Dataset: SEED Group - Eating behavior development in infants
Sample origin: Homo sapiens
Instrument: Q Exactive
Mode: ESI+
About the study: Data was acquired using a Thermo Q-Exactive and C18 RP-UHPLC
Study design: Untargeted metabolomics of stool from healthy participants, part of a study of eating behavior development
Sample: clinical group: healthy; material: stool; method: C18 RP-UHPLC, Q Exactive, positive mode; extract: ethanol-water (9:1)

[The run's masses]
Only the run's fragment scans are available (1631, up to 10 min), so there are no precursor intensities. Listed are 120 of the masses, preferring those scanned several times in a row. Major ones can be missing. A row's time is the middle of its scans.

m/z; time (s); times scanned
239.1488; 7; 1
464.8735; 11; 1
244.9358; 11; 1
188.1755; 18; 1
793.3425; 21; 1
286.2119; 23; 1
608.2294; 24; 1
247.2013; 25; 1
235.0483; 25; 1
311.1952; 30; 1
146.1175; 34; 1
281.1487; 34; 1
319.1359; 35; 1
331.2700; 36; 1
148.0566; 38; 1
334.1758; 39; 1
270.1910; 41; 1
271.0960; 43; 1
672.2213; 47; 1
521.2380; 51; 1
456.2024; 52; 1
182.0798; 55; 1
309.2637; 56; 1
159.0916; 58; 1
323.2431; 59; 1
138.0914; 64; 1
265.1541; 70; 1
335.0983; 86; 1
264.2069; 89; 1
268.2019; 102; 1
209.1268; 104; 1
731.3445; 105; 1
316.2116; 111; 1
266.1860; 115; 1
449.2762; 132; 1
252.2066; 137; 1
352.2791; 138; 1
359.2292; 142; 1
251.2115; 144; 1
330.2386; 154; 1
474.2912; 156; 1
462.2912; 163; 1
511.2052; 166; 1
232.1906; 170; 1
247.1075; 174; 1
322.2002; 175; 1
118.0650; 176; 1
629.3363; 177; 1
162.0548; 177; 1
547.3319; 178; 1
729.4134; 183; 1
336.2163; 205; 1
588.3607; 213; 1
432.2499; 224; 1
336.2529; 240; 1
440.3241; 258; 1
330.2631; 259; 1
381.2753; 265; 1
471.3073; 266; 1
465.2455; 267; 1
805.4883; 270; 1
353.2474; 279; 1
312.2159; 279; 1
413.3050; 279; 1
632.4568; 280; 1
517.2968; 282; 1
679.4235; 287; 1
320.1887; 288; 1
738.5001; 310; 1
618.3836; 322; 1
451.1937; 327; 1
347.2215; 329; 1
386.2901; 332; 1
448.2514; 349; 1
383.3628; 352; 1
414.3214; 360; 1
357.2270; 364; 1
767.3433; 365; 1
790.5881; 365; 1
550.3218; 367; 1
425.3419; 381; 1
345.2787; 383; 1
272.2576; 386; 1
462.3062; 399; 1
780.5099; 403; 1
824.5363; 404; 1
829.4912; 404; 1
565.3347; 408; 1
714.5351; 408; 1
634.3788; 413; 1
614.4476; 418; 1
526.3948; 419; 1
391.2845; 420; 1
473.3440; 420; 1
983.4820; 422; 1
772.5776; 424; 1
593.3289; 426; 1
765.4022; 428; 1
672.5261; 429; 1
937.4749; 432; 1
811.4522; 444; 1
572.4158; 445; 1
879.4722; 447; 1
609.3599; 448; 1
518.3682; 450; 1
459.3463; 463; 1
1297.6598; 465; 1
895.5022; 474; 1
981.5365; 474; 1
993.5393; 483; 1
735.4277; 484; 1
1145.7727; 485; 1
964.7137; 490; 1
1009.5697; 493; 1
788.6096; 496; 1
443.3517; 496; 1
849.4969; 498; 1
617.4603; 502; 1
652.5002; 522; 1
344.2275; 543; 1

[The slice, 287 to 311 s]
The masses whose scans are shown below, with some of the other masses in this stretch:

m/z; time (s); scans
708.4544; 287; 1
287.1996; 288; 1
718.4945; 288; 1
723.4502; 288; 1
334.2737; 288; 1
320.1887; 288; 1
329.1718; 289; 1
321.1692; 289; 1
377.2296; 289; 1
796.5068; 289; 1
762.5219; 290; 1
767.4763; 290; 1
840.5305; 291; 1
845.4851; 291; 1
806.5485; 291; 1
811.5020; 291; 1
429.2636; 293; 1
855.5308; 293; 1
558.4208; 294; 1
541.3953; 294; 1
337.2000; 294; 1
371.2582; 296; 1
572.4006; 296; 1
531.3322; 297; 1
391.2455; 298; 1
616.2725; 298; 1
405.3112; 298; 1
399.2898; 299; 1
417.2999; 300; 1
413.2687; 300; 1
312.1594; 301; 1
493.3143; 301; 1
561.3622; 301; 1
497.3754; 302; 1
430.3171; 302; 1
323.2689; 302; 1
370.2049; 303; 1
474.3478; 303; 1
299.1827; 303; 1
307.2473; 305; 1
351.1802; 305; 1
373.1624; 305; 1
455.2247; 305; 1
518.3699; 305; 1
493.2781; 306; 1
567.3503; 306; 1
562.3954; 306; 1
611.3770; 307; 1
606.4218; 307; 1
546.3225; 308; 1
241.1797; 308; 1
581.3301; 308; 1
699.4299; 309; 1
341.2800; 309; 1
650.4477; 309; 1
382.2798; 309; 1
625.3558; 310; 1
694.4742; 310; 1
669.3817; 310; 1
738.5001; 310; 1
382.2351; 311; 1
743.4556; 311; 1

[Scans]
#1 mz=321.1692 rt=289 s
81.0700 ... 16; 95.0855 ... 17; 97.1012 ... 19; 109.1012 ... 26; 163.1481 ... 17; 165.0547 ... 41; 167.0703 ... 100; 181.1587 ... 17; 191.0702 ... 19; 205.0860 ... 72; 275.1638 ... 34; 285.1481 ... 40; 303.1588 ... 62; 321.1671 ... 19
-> C18H25O5+ fits the precursor's mass; [M+H]+ of C18H24O5. Structure not assigned.
Peak assignments: 81.0700 = C6H9+ | 95.0855 = C7H11+ | 97.1012 = C7H13+ | 109.1012 = C8H13+ | 163.1481 = C12H19+ (loss of C6H6O5) | 165.0547 = C9H9O3+ (loss of C9H16O2) | 167.0703 = C9H11O3+ (loss of C9H14O2) | 181.1587 = C12H21O+ (loss of C6H4O4) | 191.0702 = C11H11O3+ (loss of C7H14O2) | 205.0860 = C12H13O3+ (loss of C6H12O2) | 275.1638 = C17H23O3+ (loss of CH2O2) | 285.1481 = C18H21O3+ (loss of 2 H2O) | 303.1588 = C18H23O4+ (loss of H2O) | 321.1671 = C18H25O5+ precursor

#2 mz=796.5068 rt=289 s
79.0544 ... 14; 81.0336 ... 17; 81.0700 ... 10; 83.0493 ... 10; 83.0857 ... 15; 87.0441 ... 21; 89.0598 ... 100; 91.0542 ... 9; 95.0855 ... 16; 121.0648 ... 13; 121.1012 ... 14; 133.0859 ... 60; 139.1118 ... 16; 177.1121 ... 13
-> Small ions: 95.0855 C7H11+, 91.0542 C7H7+, 89.0598 C4H9O2+, 87.0441 C4H7O2+, 83.0857 C6H11+, 83.0493 C5H7O+, 81.0700 C6H9+, 81.0336 C5H5O+, 79.0544 C6H7+. Commonly read as 89.0598 (polyethylene glycol unit), though other structures fit.

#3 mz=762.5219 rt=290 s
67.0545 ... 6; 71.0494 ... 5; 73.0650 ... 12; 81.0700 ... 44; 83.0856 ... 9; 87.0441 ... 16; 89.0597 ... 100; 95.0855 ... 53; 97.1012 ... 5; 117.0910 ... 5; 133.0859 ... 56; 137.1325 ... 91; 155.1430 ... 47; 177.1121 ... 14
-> Small ions: 137.1325 C10H17+, 97.1012 C7H13+, 95.0855 C7H11+, 89.0597 C4H9O2+, 87.0441 C4H7O2+, 83.0856 C6H11+, 81.0700 C6H9+, 73.0650 C4H9O+, 71.0494 C4H7O+, 67.0545 C5H7+. Commonly read as 89.0597 (polyethylene glycol unit), though other structures fit.

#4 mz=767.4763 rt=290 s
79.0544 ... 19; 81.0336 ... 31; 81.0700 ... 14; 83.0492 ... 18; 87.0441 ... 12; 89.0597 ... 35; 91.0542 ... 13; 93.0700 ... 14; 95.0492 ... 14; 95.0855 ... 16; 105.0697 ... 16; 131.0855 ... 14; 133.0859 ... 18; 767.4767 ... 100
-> Small ions: 131.0855 C10H11+, 105.0697 C8H9+, 95.0855 C7H11+, 95.0492 C6H7O+, 93.0700 C7H9+, 91.0542 C7H7+, 89.0597 C4H9O2+, 87.0441 C4H7O2+, 83.0492 C5H7O+, 81.0700 C6H9+, 81.0336 C5H5O+, 79.0544 C6H7+. Commonly read as 91.0542 (benzyl or tropylium), 89.0597 (polyethylene glycol unit), though other structures fit.

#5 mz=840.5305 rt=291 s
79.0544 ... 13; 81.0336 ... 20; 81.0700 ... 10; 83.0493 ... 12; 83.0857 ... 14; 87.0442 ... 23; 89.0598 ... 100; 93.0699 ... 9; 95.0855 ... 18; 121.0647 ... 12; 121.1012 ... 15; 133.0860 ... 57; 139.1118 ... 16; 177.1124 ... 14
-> Small ions: 95.0855 C7H11+, 93.0699 C7H9+, 89.0598 C4H9O2+, 87.0442 C4H7O2+, 83.0857 C6H11+, 83.0493 C5H7O+, 81.0700 C6H9+, 81.0336 C5H5O+, 79.0544 C6H7+. Commonly read as 89.0598 (polyethylene glycol unit), though other structures fit.

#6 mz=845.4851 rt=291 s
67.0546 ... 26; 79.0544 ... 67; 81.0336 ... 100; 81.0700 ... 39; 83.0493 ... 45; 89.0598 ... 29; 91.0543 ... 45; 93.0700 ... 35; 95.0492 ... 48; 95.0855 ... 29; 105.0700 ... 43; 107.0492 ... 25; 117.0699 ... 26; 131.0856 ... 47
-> Small ions: 131.0856 C10H11+, 117.0699 C9H9+, 107.0492 C7H7O+, 105.0700 C8H9+, 95.0855 C7H11+, 95.0492 C6H7O+, 93.0700 C7H9+, 91.0543 C7H7+, 89.0598 C4H9O2+, 83.0493 C5H7O+, 81.0700 C6H9+, 81.0336 C5H5O+, 79.0544 C6H7+, 67.0546 C5H7+. Commonly read as 91.0543 (benzyl or tropylium), 89.0598 (polyethylene glycol unit), though other structures fit.

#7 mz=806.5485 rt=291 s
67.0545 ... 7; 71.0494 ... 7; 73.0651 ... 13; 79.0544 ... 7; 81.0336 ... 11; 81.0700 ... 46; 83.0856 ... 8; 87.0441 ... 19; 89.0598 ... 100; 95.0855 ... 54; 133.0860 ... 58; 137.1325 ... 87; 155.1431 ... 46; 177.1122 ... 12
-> Small ions: 137.1325 C10H17+, 95.0855 C7H11+, 89.0598 C4H9O2+, 87.0441 C4H7O2+, 83.0856 C6H11+, 81.0700 C6H9+, 81.0336 C5H5O+, 79.0544 C6H7+, 73.0651 C4H9O+, 71.0494 C4H7O+, 67.0545 C5H7+. Commonly read as 89.0598 (polyethylene glycol unit), though other structures fit.

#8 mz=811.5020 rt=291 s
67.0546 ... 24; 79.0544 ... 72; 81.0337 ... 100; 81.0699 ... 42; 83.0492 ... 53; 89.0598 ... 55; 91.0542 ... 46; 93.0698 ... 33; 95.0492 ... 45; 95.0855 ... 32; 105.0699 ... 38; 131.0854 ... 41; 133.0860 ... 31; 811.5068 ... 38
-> Small ions: 131.0854 C10H11+, 105.0699 C8H9+, 95.0855 C7H11+, 93.0698 C7H9+, 91.0542 C7H7+, 89.0598 C4H9O2+, 83.0492 C5H7O+, 81.0699 C6H9+, 81.0337 C5H5O+, 79.0544 C6H7+, 67.0546 C5H7+. Commonly read as 91.0542 (benzyl or tropylium), 89.0598 (polyethylene glycol unit), though other structures fit.

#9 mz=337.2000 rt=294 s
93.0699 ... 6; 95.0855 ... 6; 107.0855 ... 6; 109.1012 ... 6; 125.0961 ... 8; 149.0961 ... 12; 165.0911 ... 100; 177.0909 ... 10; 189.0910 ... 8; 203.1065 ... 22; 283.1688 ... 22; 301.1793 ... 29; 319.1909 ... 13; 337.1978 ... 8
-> Ion formula C19H29O5+; adduct and structure open. (p = 0.99).
Peak assignments: 93.0699 = C7H9+ | 95.0855 = C7H11+ | 107.0855 = C8H11+ | 109.1012 = C8H13+ | 125.0961 = C8H13O+ | 149.0961 = C10H13O+ (loss of C9H16O4) | 165.0911 = C10H13O2+ (loss of C9H16O3) | 177.0909 = C11H13O2+ (loss of C8H16O3) | 189.0910 = C12H13O2+ (loss of C7H16O3) | 203.1065 = C13H15O2+ (loss of C6H14O3) | 283.1688 = C19H23O2+ (loss of 3 H2O) | 301.1793 = C19H25O3+ (loss of 2 H2O) | 319.1909 = C19H27O4+ (loss of H2O) | 337.1978 = C19H29O5+ precursor

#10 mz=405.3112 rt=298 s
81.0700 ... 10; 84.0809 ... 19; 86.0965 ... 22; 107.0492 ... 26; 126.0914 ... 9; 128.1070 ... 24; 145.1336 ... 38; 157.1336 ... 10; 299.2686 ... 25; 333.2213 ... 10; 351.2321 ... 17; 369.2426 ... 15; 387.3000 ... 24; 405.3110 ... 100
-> Ion formula probably C24H41N2O3+. (p = 0.60).
Peak assignments: 81.0700 = C6H9+ | 84.0809 = C5H10N+ | 86.0965 = C5H12N+ | 107.0492 = C7H7O+ | 126.0914 = C7H12NO+ | 128.1070 = C7H14NO+ | 145.1336 = C7H17N2O+ | 157.1336 = C8H17N2O+ | 299.2686 = C17H35N2O2+ (loss of C7H6O) | 387.3000 = C24H39N2O2+ (loss of H2O) | 405.3110 = C24H41N2O3+ precursor

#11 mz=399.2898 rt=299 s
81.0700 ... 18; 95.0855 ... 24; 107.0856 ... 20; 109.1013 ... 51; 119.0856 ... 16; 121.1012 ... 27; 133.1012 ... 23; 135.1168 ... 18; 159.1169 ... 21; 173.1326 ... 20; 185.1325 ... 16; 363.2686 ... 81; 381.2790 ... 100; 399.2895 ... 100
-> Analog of 9-acetyl-17-hydroxy-10,14-dimethyl-20-oxahexacyclo[11.9.0.0<2,10>.0<4,9>.0<14, 19>.0<19,21>]docosane (CC(=O)C12CCCCC1CC1C3CC4OC45CC(O)CCC5(C)C3CCC12C); mass difference +12.0000, +C. That gives C26H38O3 ([M+H]+). The scaffold is a hypothesis.
Peak assignments: 81.0700 = C6H9+ | 95.0855 = C7H11+ | 107.0856 = C8H11+ | 109.1013 = C8H13+ | 119.0856 = C9H11+ | 135.1168 = C10H15+ | 159.1169 = C12H15+ | 173.1326 = C13H17+ | 185.1325 = C14H17+ | 363.2686 = C26H35O+ (loss of 2 H2O) | 381.2790 = C26H37O2+ (loss of H2O) | 399.2895 = C26H39O3+ precursor

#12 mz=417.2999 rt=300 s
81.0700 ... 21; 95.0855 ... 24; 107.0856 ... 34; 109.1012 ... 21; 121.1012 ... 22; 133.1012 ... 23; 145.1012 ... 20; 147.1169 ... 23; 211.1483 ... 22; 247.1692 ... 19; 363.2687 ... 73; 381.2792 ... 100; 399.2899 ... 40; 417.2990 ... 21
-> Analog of 3a,7k-chenodeoxy-cholic-acid (CC(CCC(=O)O)C1CCC2C3C(=O)CC4CC(O)CCC4(C)C3CCC12C); mass difference +26.0157, +C2H2. Likely C26H40O4, observed as [M+H]+. The formula is firmer than the structure.
Peak assignments: 81.0700 = C6H9+ | 95.0855 = C7H11+ | 107.0856 = C8H11+ | 109.1012 = C8H13+ | 145.1012 = C11H13+ | 147.1169 = C11H15+ | 211.1483 = C16H19+ | 247.1692 = C16H23O2+ (loss of C10H18O2) | 363.2687 = C26H35O+ (loss of 3 H2O) | 381.2792 = C26H37O2+ (loss of 2 H2O) | 399.2899 = C26H39O3+ (loss of H2O) | 417.2990 = C26H41O4+ precursor

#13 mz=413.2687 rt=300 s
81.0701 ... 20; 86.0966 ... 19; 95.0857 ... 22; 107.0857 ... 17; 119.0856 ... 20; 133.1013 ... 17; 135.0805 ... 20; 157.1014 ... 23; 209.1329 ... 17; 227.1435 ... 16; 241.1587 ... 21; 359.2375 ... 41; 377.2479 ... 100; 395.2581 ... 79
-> Formula only (level 4): ion C26H37O4+; adduct uncertain.
Peak assignments: 81.0701 = C6H9+ | 95.0857 = C7H11+ | 107.0857 = C8H11+ | 119.0856 = C9H11+ | 135.0805 = C9H11O+ | 157.1014 = C12H13+ | 209.1329 = C16H17+ | 227.1435 = C16H19O+ (loss of C10H18O3) | 241.1587 = C17H21O+ (loss of C9H16O3) | 359.2375 = C26H31O+ (loss of 3 H2O) | 377.2479 = C26H33O2+ (loss of 2 H2O) | 395.2581 = C26H35O3+ (loss of H2O)

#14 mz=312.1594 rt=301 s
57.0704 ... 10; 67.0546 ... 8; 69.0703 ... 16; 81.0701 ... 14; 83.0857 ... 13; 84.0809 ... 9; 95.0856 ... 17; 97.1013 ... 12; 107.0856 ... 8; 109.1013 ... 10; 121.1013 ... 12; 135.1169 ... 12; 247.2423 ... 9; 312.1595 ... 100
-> Ion formula probably C19H22NO3+. (p = 0.69).
Peak assignments: 57.0704 = C4H9+ | 67.0546 = C5H7+ | 69.0703 = C5H9+ | 81.0701 = C6H9+ | 83.0857 = C6H11+ | 84.0809 = C5H10N+ | 95.0856 = C7H11+ | 97.1013 = C7H13+ | 107.0856 = C8H11+ | 109.1013 = C8H13+ | 135.1169 = C10H15+ (loss of C9H7NO3) | 312.1595 = C19H22NO3+ precursor

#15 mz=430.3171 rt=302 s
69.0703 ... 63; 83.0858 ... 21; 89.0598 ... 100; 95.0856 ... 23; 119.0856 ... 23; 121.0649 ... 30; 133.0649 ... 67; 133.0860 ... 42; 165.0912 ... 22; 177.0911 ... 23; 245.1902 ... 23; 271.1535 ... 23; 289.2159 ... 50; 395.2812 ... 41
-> Ion C23H44NO6+, likely [M+H]+ of C23H43NO6; structure open. (p = 0.78). Likely class: Fatty Acyls. This scan alone may not settle the call.
Peak assignments: 69.0703 = C5H9+ | 83.0858 = C6H11+ | 95.0856 = C7H11+ | 119.0856 = C9H11+ | 121.0649 = C8H9O+ | 133.0649 = C9H9O+ | 165.0912 = C10H13O2+ | 177.0911 = C11H13O2+ | 271.1535 = C14H23O5+ (loss of C9H21NO) | 395.2812 = C23H39O5+ (loss of H2O + NH3)

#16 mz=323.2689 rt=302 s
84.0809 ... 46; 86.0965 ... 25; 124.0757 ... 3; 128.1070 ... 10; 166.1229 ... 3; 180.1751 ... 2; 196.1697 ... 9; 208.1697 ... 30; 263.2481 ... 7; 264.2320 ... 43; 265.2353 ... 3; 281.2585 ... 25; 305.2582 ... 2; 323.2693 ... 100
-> Ion formula C19H35N2O2+; adduct and structure open. (p = 0.98).
Peak assignments: 84.0809 = C5H10N+ | 86.0965 = C5H12N+ | 124.0757 = C7H10NO+ (loss of C12H25NO) | 128.1070 = C7H14NO+ (loss of C12H21NO) | 166.1229 = C10H16NO+ (loss of C9H19NO) | 180.1751 = C12H22N+ (loss of C7H13NO2) | 196.1697 = C12H22NO+ (loss of C7H13NO) | 208.1697 = C13H22NO+ (loss of C6H13NO) | 263.2481 = C17H31N2+ (loss of C2H4O2) | 264.2320 = C17H30NO+ (loss of C2H5NO) | 281.2585 = C17H33N2O+ (loss of C2H2O) | 305.2582 = C19H33N2O+ (loss of H2O) | 323.2693 = C19H35N2O2+ precursor

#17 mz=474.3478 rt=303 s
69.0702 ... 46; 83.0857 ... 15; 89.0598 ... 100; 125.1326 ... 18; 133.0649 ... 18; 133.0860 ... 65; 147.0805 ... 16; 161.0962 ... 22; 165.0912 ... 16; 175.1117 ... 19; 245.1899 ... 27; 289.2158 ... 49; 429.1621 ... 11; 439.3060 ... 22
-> Small ions: 125.1326 C9H17+, 89.0598 C4H9O2+, 83.0857 C6H11+, 69.0702 C5H9+. Commonly read as 89.0598 (polyethylene glycol unit), though other structures fit.

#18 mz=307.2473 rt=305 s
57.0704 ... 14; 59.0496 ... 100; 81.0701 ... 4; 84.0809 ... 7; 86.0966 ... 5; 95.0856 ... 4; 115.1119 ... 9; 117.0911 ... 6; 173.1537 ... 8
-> Ion C16H35O5+, likely [M+H]+ of C16H34O5; structure open. (p = 0.95). Likely class: Organooxygen compounds.
Peak assignments: 57.0704 = C4H9+ | 59.0496 = C3H7O+ | 81.0701 = C6H9+ | 95.0856 = C7H11+ | 115.1119 = C7H15O+ (loss of C9H20O4) | 117.0911 = C6H13O2+ (loss of C10H22O3) | 173.1537 = C10H21O2+ (loss of C6H14O3)

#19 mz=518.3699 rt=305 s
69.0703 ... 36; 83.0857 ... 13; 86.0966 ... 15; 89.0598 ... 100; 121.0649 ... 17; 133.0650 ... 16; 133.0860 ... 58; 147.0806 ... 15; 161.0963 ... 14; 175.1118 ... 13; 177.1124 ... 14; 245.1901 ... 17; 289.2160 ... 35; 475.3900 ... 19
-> Ion formula probably C27H52NO8+. The call may need more than this one scan. (p = 0.55).
Peak assignments: 69.0703 = C5H9+ | 83.0857 = C6H11+ | 121.0649 = C8H9O+ | 133.0650 = C9H9O+ | 147.0806 = C10H11O+ | 161.0963 = C11H13O+ | 175.1118 = C12H15O+ | 245.1901 = C17H25O+

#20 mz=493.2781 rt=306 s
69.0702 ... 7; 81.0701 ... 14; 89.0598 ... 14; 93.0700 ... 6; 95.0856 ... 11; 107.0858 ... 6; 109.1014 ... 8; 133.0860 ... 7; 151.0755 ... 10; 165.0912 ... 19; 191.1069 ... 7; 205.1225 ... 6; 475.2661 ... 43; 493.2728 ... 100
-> Small ions: 109.1014 C8H13+, 107.0858 C8H11+, 95.0856 C7H11+, 93.0700 C7H9+, 89.0598 C4H9O2+, 81.0701 C6H9+, 69.0702 C5H9+. Commonly read as 89.0598 (polyethylene glycol unit), though other structures fit.

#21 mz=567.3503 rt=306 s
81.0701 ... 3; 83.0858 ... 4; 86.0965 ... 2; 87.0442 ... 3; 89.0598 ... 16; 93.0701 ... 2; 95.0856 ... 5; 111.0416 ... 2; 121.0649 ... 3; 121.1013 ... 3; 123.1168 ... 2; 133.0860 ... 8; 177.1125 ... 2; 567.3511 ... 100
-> Small ions: 123.1168 C9H15+, 121.0649 C8H9O+, 95.0856 C7H11+, 93.0701 C7H9+, 89.0598 C4H9O2+, 87.0442 C4H7O2+, 86.0965 C5H12N+, 83.0858 C6H11+, 81.0701 C6H9+. Commonly read as 89.0598 (polyethylene glycol unit), though other structures fit.

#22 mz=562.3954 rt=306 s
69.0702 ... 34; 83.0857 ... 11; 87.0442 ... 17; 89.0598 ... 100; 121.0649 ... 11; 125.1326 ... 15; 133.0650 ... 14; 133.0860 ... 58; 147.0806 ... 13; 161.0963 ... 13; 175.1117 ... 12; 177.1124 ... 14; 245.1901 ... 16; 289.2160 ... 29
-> Ion C29H56NO9+, likely [M+NH4]+ of C29H52O9; structure open. (p = 0.97).
Peak assignments: 69.0702 = C5H9+ | 83.0857 = C6H11+ | 87.0442 = C4H7O2+ | 89.0598 = C4H9O2+ | 121.0649 = C8H9O+ | 125.1326 = C9H17+ | 133.0650 = C9H9O+ | 147.0806 = C10H11O+ | 161.0963 = C11H13O+ | 175.1117 = C12H15O+ | 177.1124 = C8H17O4+ | 245.1901 = C17H25O+ | 289.2160 = C19H29O2+

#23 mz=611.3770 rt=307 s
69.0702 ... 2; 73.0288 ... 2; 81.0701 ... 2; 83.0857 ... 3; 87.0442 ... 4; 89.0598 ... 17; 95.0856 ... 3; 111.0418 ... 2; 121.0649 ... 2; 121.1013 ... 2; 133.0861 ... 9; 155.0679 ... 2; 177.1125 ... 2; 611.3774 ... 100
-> Ion C31H56NaO10+, likely [M+Na]+ of C31H56O10; structure open. This ion alone may not settle the call. (p = 0.91).
Peak assignments: 69.0702 = C5H9+ | 73.0288 = C3H5O2+ | 81.0701 = C6H9+ | 83.0857 = C6H11+ | 87.0442 = C4H7O2+ | 89.0598 = C4H9O2+ | 95.0856 = C7H11+ | 111.0418 = C4H8NaO2+ | 121.0649 = C8H9O+ | 155.0679 = C6H12NaO3+ | 177.1125 = C8H17O4+ | 611.3774 = C31H56NaO10+ precursor

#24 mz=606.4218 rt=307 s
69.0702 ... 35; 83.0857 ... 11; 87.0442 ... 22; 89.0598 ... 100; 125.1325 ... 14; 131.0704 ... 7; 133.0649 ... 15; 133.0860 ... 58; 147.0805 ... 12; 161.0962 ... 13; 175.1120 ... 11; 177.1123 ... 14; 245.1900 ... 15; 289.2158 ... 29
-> Comes out with scan 23, and the two masses fit one molecule, C31H56O10, as [M+Na]+ there and [M+NH4]+ here. So this ion is probably C31H60NO10+.
Peak assignments: 69.0702 = C5H9+ | 83.0857 = C6H11+ | 87.0442 = C4H7O2+ | 89.0598 = C4H9O2+ | 125.1325 = C9H17+ | 131.0704 = C6H11O3+ | 133.0649 = C9H9O+ | 147.0805 = C10H11O+ | 161.0962 = C11H13O+ | 175.1120 = C12H15O+ | 177.1123 = C8H17O4+ | 245.1900 = C17H25O+ | 289.2158 = C19H29O2+

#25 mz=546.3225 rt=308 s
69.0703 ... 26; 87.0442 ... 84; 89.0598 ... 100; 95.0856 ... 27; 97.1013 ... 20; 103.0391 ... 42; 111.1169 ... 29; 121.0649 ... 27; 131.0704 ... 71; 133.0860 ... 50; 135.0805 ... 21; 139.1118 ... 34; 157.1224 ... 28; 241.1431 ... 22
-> Ion C27H48NO10+, likely [M+NH4]+ of C27H44O10; structure open. (p = 0.95).
Peak assignments: 69.0703 = C5H9+ | 87.0442 = C4H7O2+ | 89.0598 = C4H9O2+ | 95.0856 = C7H11+ | 97.1013 = C7H13+ | 103.0391 = C4H7O3+ | 111.1169 = C8H15+ | 121.0649 = C8H9O+ | 131.0704 = C6H11O3+ | 135.0805 = C9H11O+ | 139.1118 = C9H15O+ | 157.1224 = C9H17O2+ | 241.1431 = C13H21O4+

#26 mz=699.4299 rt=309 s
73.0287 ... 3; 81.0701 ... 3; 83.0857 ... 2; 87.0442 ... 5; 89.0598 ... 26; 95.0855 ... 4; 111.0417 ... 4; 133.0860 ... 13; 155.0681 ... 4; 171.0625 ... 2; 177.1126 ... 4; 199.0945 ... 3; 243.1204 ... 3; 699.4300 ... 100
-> Ion formula probably C37H63O12+. (p = 0.69).
Ranked candidates for C37H62O12 [M+H]+: Laidlomycin, CCC(=O)OC(C(C)C(=O)O)C(C)C1OC2(CCC(C)(C3CCC(C)(C4OC(C5OC(O)(CO)C(C)CC5C)CC4C)O3)O2)CC(O)C1C: 0.10 | not listed: 0.90
Peak assignments: 73.0287 = C3H5O2+ | 81.0701 = C6H9+ | 83.0857 = C6H11+ | 87.0442 = C4H7O2+ | 89.0598 = C4H9O2+ | 95.0855 = C7H11+ | 177.1126 = C8H17O4+ | 699.4300 = C37H63O12+ precursor

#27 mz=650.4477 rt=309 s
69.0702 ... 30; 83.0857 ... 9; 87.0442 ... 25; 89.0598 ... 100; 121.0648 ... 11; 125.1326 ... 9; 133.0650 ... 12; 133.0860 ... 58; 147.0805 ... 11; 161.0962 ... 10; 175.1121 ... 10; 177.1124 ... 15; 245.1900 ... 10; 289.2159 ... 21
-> Ranked ion formulas (unconfirmed): C33H64NO11+ 0.53. Top candidate: [M+NH4]+ of C33H60O11. Under C33H64NO11+: assigned ions: 289.2159 C19H29O2+, 245.1900 C17H25O+, 177.1124 C8H17O4+, 175.1121 C12H15O+, 161.0962 C11H13O+, 147.0805 C10H11O+, 133.0650 C9H9O+, 125.1326 C9H17+, 121.0648 C8H9O+, 89.0598 C4H9O2+, 87.0442 C4H7O2+, 83.0857 C6H11+, 69.0702 C5H9+. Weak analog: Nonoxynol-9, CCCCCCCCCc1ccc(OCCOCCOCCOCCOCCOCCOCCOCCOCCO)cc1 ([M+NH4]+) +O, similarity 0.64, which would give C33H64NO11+.

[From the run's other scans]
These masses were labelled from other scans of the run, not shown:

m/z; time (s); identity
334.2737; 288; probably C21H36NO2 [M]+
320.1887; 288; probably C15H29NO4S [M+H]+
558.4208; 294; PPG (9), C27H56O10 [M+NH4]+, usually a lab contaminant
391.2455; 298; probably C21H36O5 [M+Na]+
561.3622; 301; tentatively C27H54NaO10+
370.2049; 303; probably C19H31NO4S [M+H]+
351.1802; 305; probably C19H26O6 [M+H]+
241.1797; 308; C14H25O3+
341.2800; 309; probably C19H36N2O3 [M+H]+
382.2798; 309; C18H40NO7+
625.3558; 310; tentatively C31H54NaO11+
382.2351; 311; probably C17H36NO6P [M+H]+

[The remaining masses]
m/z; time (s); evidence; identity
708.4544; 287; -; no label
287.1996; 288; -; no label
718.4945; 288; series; probably an ethoxylated polymer, one of a series 44.026 Da apart in neutral mass
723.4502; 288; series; probably an ethoxylated polymer, one of a series 44.026 Da apart in neutral mass
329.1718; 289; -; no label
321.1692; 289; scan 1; probably C18H24O5 [M+H]+
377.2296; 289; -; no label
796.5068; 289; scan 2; no label
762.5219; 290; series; probably an ethoxylated polymer, one of a series 44.026 Da apart in neutral mass
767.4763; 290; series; probably an ethoxylated polymer, one of a series 44.026 Da apart in neutral mass
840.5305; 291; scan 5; no label
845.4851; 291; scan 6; no label
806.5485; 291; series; probably an ethoxylated polymer, one of a series 44.026 Da apart in neutral mass
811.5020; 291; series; probably an ethoxylated polymer, one of a series 44.026 Da apart in neutral mass
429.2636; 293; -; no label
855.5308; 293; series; probably an ethoxylated polymer, one of a series 44.026 Da apart in neutral mass
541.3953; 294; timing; probably [M+H]+ of the molecule that gives 558.4208 (PPG (9)), usually a lab contaminant
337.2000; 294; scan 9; C19H29O5+
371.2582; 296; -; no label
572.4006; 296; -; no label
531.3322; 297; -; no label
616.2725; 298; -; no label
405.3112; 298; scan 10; tentatively C24H41N2O3+
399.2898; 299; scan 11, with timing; probably [M+H-H2O]+ of the molecule that gives 417.2999 (C26H40O4)
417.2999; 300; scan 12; probably C26H40O4 [M+H]+
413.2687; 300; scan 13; C26H37O4+
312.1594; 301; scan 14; tentatively C19H22NO3+
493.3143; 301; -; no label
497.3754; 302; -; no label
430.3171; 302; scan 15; probably C23H43NO6 [M+H]+
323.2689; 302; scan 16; C19H35N2O2+
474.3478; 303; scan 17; no label
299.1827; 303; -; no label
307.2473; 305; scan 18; probably C16H34O5 [M+H]+
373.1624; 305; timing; probably [M+Na]+ of the molecule that gives 351.1802 (C19H26O6)
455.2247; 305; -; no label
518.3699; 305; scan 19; tentatively C27H52NO8+, in a PEG-type series, so probably a contaminant
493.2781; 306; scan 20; no label
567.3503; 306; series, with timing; probably [M+Na]+ of the molecule that gives 562.3954 (C29H52O9), in a PEG-type series, so probably a contaminant
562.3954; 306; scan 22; probably C29H52O9 [M+NH4]+, in a PEG-type series, so probably a contaminant
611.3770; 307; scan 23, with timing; probably [M+Na]+ of the molecule that gives 606.4218 (C31H56O10), in a PEG-type series, so probably a contaminant
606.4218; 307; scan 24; probably C31H56O10 [M+NH4]+, in a PEG-type series, so probably a contaminant
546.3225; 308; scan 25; probably C27H44O10 [M+NH4]+
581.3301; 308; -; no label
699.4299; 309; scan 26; tentatively C37H63O12+, in a PEG-type series, so probably a contaminant
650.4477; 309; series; probably an ethoxylated polymer, one of a series 44.026 Da apart in neutral mass
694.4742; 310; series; probably an ethoxylated polymer, one of a series 44.026 Da apart in neutral mass
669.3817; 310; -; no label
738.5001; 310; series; probably an ethoxylated polymer, one of a series 44.026 Da apart in neutral mass
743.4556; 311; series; probably an ethoxylated polymer, one of a series 44.026 Da apart in neutral mass

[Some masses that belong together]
- At 294 s, 2 masses probably come from one molecule, PPG (9) (C27H56O10), usually a lab contaminant: 558.4208 [M+NH4]+ and 541.3953 [M+H]+.
- At 300 s, 2 masses probably come from one molecule, C26H40O4: 417.2999 [M+H]+ and 399.2898 [M+H-H2O]+.
- At 305 s, 2 masses probably come from one molecule, C19H26O6: 351.1802 [M+H]+ and 373.1624 [M+Na]+.
- At 306 s, 2 masses probably come from one molecule, C29H52O9, in a PEG-type series, so probably a contaminant: 562.3954 [M+NH4]+ and 567.3503 [M+Na]+.
- At 307 s, 2 masses probably come from one molecule, C31H56O10, in a PEG-type series, so probably a contaminant: 606.4218 [M+NH4]+ and 611.3770 [M+Na]+.